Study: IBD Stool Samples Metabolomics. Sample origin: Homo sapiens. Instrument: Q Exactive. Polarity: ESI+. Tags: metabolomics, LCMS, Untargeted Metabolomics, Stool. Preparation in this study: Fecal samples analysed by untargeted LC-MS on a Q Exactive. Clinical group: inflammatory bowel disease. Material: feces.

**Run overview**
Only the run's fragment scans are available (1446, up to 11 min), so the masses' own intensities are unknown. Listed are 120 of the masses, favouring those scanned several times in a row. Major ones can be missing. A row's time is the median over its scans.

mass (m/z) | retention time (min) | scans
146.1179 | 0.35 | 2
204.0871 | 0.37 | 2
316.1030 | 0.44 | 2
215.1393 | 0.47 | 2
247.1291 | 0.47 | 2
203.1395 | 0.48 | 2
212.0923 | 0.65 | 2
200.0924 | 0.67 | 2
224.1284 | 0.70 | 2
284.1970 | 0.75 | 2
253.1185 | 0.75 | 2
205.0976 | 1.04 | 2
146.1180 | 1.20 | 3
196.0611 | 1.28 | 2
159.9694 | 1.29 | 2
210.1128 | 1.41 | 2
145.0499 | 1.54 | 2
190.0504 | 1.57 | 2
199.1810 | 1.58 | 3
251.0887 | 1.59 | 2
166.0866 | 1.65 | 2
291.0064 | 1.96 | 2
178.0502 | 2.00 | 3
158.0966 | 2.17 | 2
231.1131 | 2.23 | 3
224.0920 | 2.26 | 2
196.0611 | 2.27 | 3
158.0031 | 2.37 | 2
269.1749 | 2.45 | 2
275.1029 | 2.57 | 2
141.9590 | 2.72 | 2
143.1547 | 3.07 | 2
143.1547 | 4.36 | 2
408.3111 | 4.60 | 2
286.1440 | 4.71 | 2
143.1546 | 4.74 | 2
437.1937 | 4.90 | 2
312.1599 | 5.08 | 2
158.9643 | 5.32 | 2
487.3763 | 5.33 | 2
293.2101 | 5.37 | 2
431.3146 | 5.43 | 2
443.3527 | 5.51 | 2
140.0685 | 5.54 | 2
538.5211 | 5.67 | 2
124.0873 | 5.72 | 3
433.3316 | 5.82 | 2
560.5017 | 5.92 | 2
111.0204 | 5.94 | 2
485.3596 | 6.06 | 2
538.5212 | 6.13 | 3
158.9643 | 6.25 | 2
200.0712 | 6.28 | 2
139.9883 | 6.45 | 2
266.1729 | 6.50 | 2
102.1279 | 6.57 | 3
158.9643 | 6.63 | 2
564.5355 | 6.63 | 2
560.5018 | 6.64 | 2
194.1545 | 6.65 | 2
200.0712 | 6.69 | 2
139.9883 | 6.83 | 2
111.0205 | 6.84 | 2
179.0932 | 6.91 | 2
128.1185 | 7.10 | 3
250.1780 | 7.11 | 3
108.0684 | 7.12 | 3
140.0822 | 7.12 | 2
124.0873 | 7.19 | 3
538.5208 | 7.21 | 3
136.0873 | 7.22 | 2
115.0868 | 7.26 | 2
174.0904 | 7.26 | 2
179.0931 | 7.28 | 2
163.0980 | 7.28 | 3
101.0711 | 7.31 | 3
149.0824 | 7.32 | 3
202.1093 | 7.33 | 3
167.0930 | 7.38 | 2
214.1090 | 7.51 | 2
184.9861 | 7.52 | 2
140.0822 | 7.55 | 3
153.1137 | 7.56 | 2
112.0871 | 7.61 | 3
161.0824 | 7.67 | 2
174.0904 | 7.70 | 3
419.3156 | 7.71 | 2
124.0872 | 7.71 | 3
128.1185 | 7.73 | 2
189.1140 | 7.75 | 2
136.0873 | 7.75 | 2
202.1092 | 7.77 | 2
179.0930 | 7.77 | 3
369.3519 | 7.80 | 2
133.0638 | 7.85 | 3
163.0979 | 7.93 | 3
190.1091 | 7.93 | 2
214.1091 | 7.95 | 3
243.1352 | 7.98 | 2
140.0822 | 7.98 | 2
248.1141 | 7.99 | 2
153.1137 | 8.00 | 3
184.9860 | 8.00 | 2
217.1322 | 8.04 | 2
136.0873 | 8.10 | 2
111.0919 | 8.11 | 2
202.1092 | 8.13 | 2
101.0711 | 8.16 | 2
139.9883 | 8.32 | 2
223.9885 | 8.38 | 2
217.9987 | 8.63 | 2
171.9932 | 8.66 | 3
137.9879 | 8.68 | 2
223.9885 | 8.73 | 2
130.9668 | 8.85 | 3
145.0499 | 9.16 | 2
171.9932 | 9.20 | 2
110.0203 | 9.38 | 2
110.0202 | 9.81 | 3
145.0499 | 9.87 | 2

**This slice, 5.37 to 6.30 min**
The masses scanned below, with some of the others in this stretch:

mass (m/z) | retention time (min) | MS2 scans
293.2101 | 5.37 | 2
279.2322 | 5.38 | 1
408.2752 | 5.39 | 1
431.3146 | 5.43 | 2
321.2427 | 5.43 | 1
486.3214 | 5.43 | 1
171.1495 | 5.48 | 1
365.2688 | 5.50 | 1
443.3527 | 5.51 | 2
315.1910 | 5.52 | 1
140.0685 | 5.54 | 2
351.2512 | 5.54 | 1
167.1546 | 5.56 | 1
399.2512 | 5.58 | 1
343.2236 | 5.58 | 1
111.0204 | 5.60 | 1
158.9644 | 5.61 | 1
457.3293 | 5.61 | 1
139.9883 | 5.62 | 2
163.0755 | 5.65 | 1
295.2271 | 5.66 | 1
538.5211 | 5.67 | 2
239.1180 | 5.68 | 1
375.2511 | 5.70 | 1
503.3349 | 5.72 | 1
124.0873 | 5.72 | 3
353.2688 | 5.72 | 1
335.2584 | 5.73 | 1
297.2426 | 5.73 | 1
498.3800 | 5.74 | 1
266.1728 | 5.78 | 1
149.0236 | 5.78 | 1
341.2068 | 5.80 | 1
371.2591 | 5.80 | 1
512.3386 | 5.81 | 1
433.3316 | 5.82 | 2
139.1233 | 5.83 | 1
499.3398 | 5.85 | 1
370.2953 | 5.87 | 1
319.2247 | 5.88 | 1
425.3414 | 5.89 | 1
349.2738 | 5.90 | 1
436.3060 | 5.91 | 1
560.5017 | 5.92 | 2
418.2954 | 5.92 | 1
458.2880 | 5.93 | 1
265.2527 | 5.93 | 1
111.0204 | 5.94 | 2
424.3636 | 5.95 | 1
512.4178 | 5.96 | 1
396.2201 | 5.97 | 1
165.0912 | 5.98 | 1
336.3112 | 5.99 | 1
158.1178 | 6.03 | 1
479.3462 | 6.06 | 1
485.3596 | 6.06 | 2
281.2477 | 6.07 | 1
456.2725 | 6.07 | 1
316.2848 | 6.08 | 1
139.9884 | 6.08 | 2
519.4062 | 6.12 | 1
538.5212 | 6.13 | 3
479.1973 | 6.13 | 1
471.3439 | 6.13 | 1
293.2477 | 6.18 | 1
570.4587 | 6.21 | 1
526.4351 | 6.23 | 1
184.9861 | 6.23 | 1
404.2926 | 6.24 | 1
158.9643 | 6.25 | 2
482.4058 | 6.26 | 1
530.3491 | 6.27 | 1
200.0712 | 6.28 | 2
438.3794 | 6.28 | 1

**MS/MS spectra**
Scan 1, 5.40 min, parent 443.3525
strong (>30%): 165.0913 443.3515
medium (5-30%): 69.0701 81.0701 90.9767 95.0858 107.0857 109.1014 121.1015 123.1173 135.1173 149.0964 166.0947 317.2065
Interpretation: The ion is C29H47O3+. Likely class: Prenol lipids.
Fragment ions: 443.3515: C29H47O3+ precursor; 165.0913: C10H13O2+; 149.0964: C10H13O+; 135.1173: C10H15+; 123.1173: C9H15+; 121.1015: C9H13+; 109.1014: C8H13+; 107.0857: C8H11+; 95.0858: C7H11+; 81.0701: C6H9+; 69.0701: C5H9+
Chance of each structure: 13'-carboxy-alpha-tocopherol, Cc1c(C)c2c(c(C)c1O)CCC(C)(CCCC(C)CCCC(C)CCCC(C)C(=O)O)O2 as [M+H-H2O]+: 0.09; CC(C)=CCCC(C)=CCCC(C)=CCCC(C)(O)CCc1c(C)c(C)c(O)c(O)c1C as [M+H]+: 0.06; CC(C)=CCCC(C)=CCCC(C)=CCCC(C)(O)CCc1c(C)c(O)c(C)c(C)c1O as [M+H]+: 0.06; CC(C)=CCCC(C)=CCCC(C)=CCCC(C)(O)CCc1c(C)c(C)c(C)c(O)c1O as [M+H]+: 0.05; none of these: 0.74

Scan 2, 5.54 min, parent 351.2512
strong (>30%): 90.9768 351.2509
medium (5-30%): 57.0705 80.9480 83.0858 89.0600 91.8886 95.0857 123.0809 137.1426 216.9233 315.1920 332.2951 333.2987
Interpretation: The ion is C19H36NaO4+. Another ion of the same compound would help confirm this.

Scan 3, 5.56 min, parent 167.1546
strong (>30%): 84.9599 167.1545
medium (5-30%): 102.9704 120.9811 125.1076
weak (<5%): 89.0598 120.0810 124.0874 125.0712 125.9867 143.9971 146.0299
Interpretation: Ion formula probably C10H19N2+. The call may need more than this one scan. Much of the strong signal is not assigned to this ion.

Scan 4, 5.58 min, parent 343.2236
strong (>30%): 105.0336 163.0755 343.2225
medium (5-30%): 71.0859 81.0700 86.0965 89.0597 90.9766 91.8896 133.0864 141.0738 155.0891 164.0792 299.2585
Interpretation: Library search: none. Tentative formulas, best first: C17H31N2O5+, score 0.18. Low-mass fragments fit 133.0864 C6H13O3+, 89.0597 C4H9O2+, 86.0965 C5H12N+, 81.0700 C6H9+, 71.0859 C5H11+.

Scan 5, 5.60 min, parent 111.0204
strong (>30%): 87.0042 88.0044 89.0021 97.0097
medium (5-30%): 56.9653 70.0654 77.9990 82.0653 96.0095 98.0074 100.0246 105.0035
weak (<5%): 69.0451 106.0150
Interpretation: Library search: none. No formula scored well.

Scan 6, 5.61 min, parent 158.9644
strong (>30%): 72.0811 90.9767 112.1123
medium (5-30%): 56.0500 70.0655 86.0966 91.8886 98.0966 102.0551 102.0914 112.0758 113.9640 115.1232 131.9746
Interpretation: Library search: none. No formula scored well.

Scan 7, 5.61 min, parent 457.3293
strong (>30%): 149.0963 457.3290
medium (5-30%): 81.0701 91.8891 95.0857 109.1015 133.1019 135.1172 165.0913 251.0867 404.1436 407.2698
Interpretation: C27H46NaO4+; most likely C27H46O4 as [M+Na]+. No structure assigned. Likely class: Steroids and steroid derivatives. Another ion of the same compound would help confirm this.
Fragment ions: 457.3290: C27H46NaO4+ precursor; 165.0913: C10H13O2+; 149.0963: C10H13O+; 135.1172: C10H15+; 133.1019: C10H13+; 109.1015: C8H13+; 95.0857: C7H11+; 81.0701: C6H9+

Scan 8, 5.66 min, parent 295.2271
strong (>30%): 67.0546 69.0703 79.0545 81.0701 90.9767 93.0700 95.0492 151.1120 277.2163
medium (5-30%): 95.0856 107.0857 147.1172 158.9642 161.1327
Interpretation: C18H31O3+; most likely C18H30O3 as [M+H]+. No structure assigned.
Fragment ions: 277.2163: C18H29O2+ loss of H2O; 161.1327: C12H17+ loss of C6H14O3; 151.1120: C10H15O+ loss of C8H16O2; 147.1172: C11H15+ loss of C7H16O3; 107.0857: C8H11+ loss of C10H20O3; 95.0856: C7H11+; 95.0492: C6H7O+; 93.0700: C7H9+; 81.0701: C6H9+; 79.0545: C6H7+; 69.0703: C5H9+; 67.0546: C5H7+

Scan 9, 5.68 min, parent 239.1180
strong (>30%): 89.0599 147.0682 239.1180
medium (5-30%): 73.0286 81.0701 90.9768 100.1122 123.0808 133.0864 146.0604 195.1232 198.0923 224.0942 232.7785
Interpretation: Ion formula probably C15H15N2O+. A better scan would help confirm this.

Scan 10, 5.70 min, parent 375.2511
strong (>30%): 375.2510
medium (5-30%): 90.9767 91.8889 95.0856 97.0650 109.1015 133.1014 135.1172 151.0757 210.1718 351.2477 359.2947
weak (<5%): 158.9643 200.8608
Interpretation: Ion formula probably C21H36NaO4+. Another ion of the same compound would help confirm this.

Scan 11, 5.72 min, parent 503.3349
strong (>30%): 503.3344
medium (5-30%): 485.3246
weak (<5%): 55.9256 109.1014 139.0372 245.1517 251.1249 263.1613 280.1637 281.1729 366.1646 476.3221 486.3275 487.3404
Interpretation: C28H48NaO6+; most likely C28H48O6 as [M+Na]+. No structure assigned.

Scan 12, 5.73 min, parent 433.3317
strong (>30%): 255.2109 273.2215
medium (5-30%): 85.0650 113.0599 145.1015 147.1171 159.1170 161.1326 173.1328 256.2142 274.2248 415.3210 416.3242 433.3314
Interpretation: Tentatively Barbourgenin, CC1C2C(CC3C4CCC5CC(O)CCC5(C)C4CCC32C)OC12CCC(CO)CO2 or a related isomer (C27H44O4, [M+H]+).
Fragment ions: 433.3314: C27H45O4+ precursor; 415.3210: C27H43O3+ loss of H2O; 273.2215: C19H29O+ loss of C8H16O3; 255.2109: C19H27+ loss of C8H18O4; 173.1328: C13H17+; 161.1326: C12H17+; 159.1170: C12H15+; 147.1171: C11H15+; 145.1015: C11H13+; 113.0599: C6H9O2+; 85.0650: C5H9O+

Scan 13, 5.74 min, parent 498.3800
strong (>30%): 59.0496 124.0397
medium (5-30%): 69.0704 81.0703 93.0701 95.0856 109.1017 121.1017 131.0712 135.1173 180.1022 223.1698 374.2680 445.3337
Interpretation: Elutes with scan 11, and the two masses fit one molecule, C28H48O6, as [M+Na]+ there and [M+NH4]+ here. So this ion is probably C28H52NO6+.
Fragment ions: 223.1698: C14H23O2+; 180.1022: C10H14NO2+; 135.1173: C10H15+; 131.0712: C6H11O3+; 124.0397: C6H6NO2+; 121.1017: C9H13+; 109.1017: C8H13+; 95.0856: C7H11+; 93.0701: C7H9+; 81.0703: C6H9+; 69.0704: C5H9+; 59.0496: C3H7O+
Chance of each structure for C28H48O6 [M+NH4]+: ecraprost, CCCCCC(O)C=CC1C(CCCCCCC(=O)OCCCC)=C(OC(=O)CCC)CC1O: 0.07; CC(C)(CCCC1CCCC(C=CC2CCCC(CCCC(C)(C)C(=O)O)C2O)C1O)C(=O)O: 0.05; CC(C)(CCCCC1CCC(C=CC2CCC(CCCCC(C)(C)C(=O)O)C2O)C1O)C(=O)O: 0.04; none of these: 0.84

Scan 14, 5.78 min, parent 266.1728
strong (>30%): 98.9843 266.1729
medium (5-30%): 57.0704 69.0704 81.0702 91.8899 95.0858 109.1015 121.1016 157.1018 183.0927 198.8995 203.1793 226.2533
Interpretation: C13H25NNaO3+; most likely C13H25NO3 as [M+Na]+. No structure assigned. Likely class: Fatty Acyls. Another ion of the same compound would help confirm this.
Fragment ions: 266.1729: C13H25NNaO3+ precursor; 157.1018: C12H13+; 121.1016: C9H13+; 109.1015: C8H13+ loss of C5H12NNaO3; 95.0858: C7H11+ loss of C6H14NNaO3; 81.0702: C6H9+ loss of C7H16NNaO3; 69.0704: C5H9+ loss of C8H16NNaO3; 57.0704: C4H9+

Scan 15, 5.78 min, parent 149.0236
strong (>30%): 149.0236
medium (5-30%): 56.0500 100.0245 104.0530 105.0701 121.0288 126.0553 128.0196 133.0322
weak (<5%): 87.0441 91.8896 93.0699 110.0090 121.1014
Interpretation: The ion is C8H5O3+. A better scan would help confirm this.

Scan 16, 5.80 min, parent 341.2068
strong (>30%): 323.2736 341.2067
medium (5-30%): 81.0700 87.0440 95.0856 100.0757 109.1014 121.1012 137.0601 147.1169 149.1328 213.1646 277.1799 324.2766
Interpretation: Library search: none. No formula scored well. Low-mass fragments fit 149.1328 C11H17+, 147.1169 C11H15+, 137.0601 C8H9O2+, 121.1012 C9H13+, 109.1014 C8H13+, 100.0757 C5H10NO+, 95.0856 C7H11+, 87.0440 C4H7O2+, 81.0700 C6H9+.

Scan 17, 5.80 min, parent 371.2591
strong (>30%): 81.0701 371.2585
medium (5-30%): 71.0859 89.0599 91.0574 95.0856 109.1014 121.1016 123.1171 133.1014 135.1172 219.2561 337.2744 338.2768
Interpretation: Ion formula probably C24H35O3+.
Fragment ions: 371.2585: C24H35O3+ precursor; 135.1172: C10H15+; 133.1014: C10H13+; 123.1171: C9H15+; 121.1016: C9H13+; 109.1014: C8H13+; 95.0856: C7H11+; 81.0701: C6H9+; 71.0859: C5H11+

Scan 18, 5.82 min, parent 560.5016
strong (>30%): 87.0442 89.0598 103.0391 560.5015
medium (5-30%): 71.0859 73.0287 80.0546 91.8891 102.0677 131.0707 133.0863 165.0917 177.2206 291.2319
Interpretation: Likely the lipid Cer 34:1;O2 (C34H67NO3, [M+Na]+). Another ion of the same compound would help confirm this.
Fragment ions: 560.5015: C34H67NNaO3+ precursor; 291.2319: C19H31O2+; 165.0917: C10H13O2+; 131.0707: C6H11O3+; 103.0391: C4H7O3+; 87.0442: C4H7O2+; 73.0287: C3H5O2+; 71.0859: C5H11+

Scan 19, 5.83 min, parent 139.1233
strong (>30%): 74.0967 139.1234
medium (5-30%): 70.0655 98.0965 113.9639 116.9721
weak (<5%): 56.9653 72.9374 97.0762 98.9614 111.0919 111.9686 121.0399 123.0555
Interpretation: Ion formula probably C8H15N2+. A better scan would help confirm this.
Fragment ions: 139.1234: C8H15N2+ precursor; 111.0919: C6H11N2+ loss of C2H4; 98.0965: C6H12N+ loss of C2H3N; 97.0762: C5H9N2+ loss of C3H6; 74.0967: C4H12N+ loss of C4H3N; 70.0655: C4H8N+ loss of C4H7N

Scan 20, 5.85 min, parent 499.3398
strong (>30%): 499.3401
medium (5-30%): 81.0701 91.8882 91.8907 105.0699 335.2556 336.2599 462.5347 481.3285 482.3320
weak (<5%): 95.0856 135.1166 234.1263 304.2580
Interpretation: Ion formula probably C29H48NaO5+.
Fragment ions: 499.3401: C29H48NaO5+ precursor; 481.3285: C29H46NaO4+ loss of H2O; 335.2556: C19H36NaO3+ loss of C10H12O2; 234.1263: C14H18O3+•; 135.1166: C10H15+; 105.0699: C8H9+; 95.0856: C7H11+; 81.0701: C6H9+

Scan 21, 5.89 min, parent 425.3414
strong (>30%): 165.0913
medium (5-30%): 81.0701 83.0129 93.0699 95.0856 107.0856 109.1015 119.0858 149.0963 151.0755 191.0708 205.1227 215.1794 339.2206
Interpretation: Tentatively alpha-Tocotrienol, CC(C)=CCCC(C)=CCCC(C)=CCCC1(C)CCc2c(C)c(O)c(C)c(C)c2O1 (C29H44O2, [M+H]+).
Fragment ions: 215.1794: C16H23+; 205.1227: C13H17O2+; 165.0913: C10H13O2+; 151.0755: C9H11O2+; 149.0963: C10H13O+; 119.0858: C9H11+; 109.1015: C8H13+; 107.0856: C8H11+; 95.0856: C7H11+; 93.0699: C7H9+; 83.0129: C4H3O2+; 81.0701: C6H9+
Chance of each structure: alpha-Tocotrienol, CC(C)=CCCC(C)=CCCC(C)=CCCC1(C)CCc2c(C)c(O)c(C)c(C)c2O1 as [M+H]+: 0.60; CC(C)=CCCC(C)=CCCC(C)=CCCC(C)(O)CCc1c(C)c(O)c(C)c(C)c1O as [M+H-H2O]+: 0.09; CCC(C)=CCCC(C)=CCCC(C)=CCC(C)(O)CCc1c(C)c(O)c(C)c(C)c1O as [M+H-H2O]+: 0.03; CC(C)=CCCC(C)=CCCC(C)=CCCC(C)=CCc1c(C)c(O)c(C)c(C)c1O as [M+H]+: 0.03; none of these: 0.25

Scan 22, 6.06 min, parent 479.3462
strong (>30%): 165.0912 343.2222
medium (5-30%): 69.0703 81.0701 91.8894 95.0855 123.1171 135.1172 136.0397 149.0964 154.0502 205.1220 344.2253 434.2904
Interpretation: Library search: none. No formula scored well. Low-mass fragments fit 154.0502 C7H8NO3+, 149.0964 C10H13O+, 135.1172 C10H15+, 123.1171 C9H15+, 95.0855 C7H11+, 81.0701 C6H9+, 69.0703 C5H9+.

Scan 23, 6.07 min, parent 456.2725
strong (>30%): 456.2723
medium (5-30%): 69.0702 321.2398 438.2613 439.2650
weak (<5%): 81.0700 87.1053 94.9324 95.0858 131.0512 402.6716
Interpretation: Ion formula probably C25H39NNaO5+. A better scan would help confirm this.
Fragment ions: 456.2723: C25H39NNaO5+ precursor; 438.2613: C25H37NNaO4+ loss of H2O; 321.2398: C18H34NaO3+ loss of C7H5NO2; 95.0858: C7H11+; 81.0700: C6H9+; 69.0702: C5H9+

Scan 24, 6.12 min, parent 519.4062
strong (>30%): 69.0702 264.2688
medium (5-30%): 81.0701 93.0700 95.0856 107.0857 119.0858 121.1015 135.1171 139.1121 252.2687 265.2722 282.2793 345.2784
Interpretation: Ion formula probably C32H55O5+. A better scan would help confirm this. Much of the strong signal is not assigned to this ion.

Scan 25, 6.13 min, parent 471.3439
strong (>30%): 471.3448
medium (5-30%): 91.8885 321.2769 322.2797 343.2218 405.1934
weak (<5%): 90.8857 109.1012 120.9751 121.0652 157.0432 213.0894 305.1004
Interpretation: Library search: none. No formula scored well. Low-mass fragments fit 121.0652 C8H9O+, 109.1012 C8H13+.

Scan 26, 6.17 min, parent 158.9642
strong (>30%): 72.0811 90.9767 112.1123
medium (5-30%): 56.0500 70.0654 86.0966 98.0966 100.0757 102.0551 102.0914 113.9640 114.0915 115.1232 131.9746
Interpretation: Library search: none. No formula scored well.

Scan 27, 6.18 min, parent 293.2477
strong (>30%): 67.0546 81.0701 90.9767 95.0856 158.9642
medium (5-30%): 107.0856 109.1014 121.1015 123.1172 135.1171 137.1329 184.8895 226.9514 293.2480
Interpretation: The ion is C19H33O2+.
Fragment ions: 293.2480: C19H33O2+ precursor; 137.1329: C10H17+ loss of C9H16O2; 135.1171: C10H15+ loss of C9H18O2; 123.1172: C9H15+ loss of C10H18O2; 121.1015: C9H13+ loss of C10H20O2; 109.1014: C8H13+ loss of C11H20O2; 107.0856: C8H11+ loss of C11H22O2; 95.0856: C7H11+ loss of C12H22O2; 81.0701: C6H9+; 67.0546: C5H7+

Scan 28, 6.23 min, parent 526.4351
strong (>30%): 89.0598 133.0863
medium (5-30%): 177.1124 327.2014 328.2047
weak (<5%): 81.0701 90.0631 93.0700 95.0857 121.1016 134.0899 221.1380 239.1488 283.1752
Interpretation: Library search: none. No formula scored well. Low-mass fragments fit 133.0863 C6H13O3+, 89.0598 C4H9O2+.

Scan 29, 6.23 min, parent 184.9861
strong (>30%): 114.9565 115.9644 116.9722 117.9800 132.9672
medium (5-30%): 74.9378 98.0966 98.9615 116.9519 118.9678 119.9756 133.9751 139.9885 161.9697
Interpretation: Likely inorganic or metal-containing ion. A better scan would help confirm this.

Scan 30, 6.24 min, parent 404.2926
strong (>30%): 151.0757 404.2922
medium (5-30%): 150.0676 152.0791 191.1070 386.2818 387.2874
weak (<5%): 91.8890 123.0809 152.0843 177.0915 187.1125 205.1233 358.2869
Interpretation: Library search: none. Tentative formulas, best first: C21H43NO4P+, score 0.56; C23H38N3O3+, score 0.28. If right, neutral C21H42NO4P, [M+H]+. Under C21H43NO4P+: fragment formulas: 386.2818 C21H41NO3P+, 187.1125 C13H15O+. Precursor loses H2O to 386.2818.

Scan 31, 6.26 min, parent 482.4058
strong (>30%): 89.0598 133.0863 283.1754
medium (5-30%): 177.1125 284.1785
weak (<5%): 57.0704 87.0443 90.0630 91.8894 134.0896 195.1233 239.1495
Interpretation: C25H56NO7+; most likely C25H52O7 as [M+NH4]+. No structure assigned. Likely class: Organooxygen compounds.
Fragment ions: 283.1754: C12H27O7+ loss of C13H29N; 195.1233: C8H19O5+
Chance of each structure for C25H52O7 [M+NH4]+: CCCCCCCCCCCCCOCCOCCOCCOCCOCCOCCO: 0.27; CCCCCCCCCCCC(C)OCCOCCOCCOCCOCCOCCO (in silico): 0.08; none of these: 0.65

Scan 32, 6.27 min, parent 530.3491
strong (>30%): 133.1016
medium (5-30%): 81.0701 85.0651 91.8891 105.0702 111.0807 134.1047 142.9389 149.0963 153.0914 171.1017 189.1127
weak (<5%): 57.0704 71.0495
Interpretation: C31H48NO6+; most likely C31H44O6 as [M+NH4]+. No structure assigned. Likely class: Benzene and substituted derivatives.
Fragment ions: 189.1127: C9H17O4+; 171.1017: C9H15O3+; 153.0914: C9H13O2+; 149.0963: C10H13O+; 133.1016: C10H13+; 111.0807: C7H11O+; 105.0702: C8H9+; 85.0651: C5H9O+; 81.0701: C6H9+; 71.0495: C4H7O+; 57.0704: C4H9+

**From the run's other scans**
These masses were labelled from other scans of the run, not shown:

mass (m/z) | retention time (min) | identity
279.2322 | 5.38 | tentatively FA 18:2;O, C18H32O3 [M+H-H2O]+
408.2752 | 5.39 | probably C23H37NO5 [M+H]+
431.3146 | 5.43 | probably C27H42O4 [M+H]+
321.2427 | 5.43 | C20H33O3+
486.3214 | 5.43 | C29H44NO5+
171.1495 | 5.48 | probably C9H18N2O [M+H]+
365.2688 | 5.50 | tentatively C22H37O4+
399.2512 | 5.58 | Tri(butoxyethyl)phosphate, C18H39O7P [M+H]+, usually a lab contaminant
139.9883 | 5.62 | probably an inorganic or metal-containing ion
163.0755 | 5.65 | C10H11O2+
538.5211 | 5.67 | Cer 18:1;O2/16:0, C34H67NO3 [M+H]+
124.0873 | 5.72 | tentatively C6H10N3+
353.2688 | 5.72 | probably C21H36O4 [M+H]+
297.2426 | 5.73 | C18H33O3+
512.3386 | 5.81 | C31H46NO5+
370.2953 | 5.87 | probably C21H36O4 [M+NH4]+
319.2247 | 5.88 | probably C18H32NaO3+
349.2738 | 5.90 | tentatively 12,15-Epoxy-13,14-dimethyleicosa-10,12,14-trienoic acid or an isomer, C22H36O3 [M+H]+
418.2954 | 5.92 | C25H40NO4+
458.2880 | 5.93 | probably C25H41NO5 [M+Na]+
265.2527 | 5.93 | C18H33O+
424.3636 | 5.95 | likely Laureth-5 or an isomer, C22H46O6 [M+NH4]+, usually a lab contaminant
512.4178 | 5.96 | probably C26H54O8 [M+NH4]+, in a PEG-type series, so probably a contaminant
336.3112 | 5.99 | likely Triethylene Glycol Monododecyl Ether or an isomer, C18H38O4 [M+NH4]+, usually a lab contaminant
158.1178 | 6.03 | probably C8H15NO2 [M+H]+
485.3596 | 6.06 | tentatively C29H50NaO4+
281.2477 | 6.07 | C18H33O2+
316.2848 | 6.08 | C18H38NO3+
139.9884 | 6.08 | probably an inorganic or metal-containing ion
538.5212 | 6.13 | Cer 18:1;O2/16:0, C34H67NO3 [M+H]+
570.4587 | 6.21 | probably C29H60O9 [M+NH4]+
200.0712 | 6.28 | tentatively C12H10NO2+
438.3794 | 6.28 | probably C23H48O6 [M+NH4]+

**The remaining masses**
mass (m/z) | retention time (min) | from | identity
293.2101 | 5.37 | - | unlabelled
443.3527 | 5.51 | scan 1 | C29H47O3+
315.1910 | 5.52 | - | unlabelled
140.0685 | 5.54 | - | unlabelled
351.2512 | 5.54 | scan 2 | probably C19H36NaO4+
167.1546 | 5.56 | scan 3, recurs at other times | tentatively C10H19N2+ (the spectrum may be mixed) (perhaps background, or a peak's tail)
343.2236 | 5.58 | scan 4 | unlabelled
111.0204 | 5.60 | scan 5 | unlabelled
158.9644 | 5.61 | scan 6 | unlabelled
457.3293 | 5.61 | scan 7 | probably C27H46O4 [M+Na]+
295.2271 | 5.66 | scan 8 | probably C18H30O3 [M+H]+
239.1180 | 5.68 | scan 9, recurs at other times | tentatively C15H15N2O+ (perhaps background, or a peak's tail)
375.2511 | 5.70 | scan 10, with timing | probably [M+Na]+ of the molecule that gives 353.2688 (C21H36O4)
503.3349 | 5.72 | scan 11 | probably C28H48O6 [M+Na]+
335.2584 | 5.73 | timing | probably [M+H-H2O]+ of the molecule that gives 353.2688 (C21H36O4)
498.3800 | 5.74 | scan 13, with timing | probably [M+NH4]+ of the molecule that gives 503.3349 (C28H48O6)
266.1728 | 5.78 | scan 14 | probably C13H25NO3 [M+Na]+
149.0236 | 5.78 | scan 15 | probably C8H5O3+
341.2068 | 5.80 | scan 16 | unlabelled
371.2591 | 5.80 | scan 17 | tentatively C24H35O3+
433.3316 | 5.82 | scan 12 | tentatively Barbourgenin or an isomer, C27H44O4 [M+H]+
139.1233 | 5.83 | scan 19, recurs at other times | tentatively C8H15N2+ (perhaps background, or a peak's tail)
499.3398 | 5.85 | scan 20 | tentatively C29H48NaO5+
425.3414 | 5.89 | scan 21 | tentatively alpha-Tocotrienol, C29H44O2 [M+H]+
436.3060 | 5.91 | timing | probably [M+H]+ of the molecule that gives 458.2880 (C25H41NO5)
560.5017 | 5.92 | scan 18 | likely Cer 34:1;O2, C34H67NO3 [M+Na]+
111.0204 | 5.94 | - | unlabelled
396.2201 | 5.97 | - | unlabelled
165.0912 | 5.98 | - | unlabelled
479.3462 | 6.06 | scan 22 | unlabelled
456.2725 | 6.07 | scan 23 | tentatively C25H39NNaO5+
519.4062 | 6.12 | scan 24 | tentatively C32H55O5+ (the spectrum may be mixed)
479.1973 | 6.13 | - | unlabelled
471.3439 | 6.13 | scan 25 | unlabelled
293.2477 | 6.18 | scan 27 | C19H33O2+
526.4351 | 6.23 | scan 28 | unlabelled
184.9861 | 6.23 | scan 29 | probably an inorganic or metal-containing ion
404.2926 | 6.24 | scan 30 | unlabelled
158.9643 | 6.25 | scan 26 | unlabelled
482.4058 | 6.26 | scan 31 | probably C25H52O7 [M+NH4]+
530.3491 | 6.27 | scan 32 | probably C31H44O6 [M+NH4]+

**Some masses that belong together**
- At 5.72 min, 2 masses probably come from one molecule, C28H48O6: 503.3349 [M+Na]+ and 498.3800 [M+NH4]+.
- At 5.72 min, 3 masses probably come from one molecule, C21H36O4: 353.2688 [M+H]+, 375.2511 [M+Na]+ and 335.2584 [M+H-H2O]+.
- At 5.93 min, 2 masses probably come from one molecule, C25H41NO5: 458.2880 [M+Na]+ and 436.3060 [M+H]+.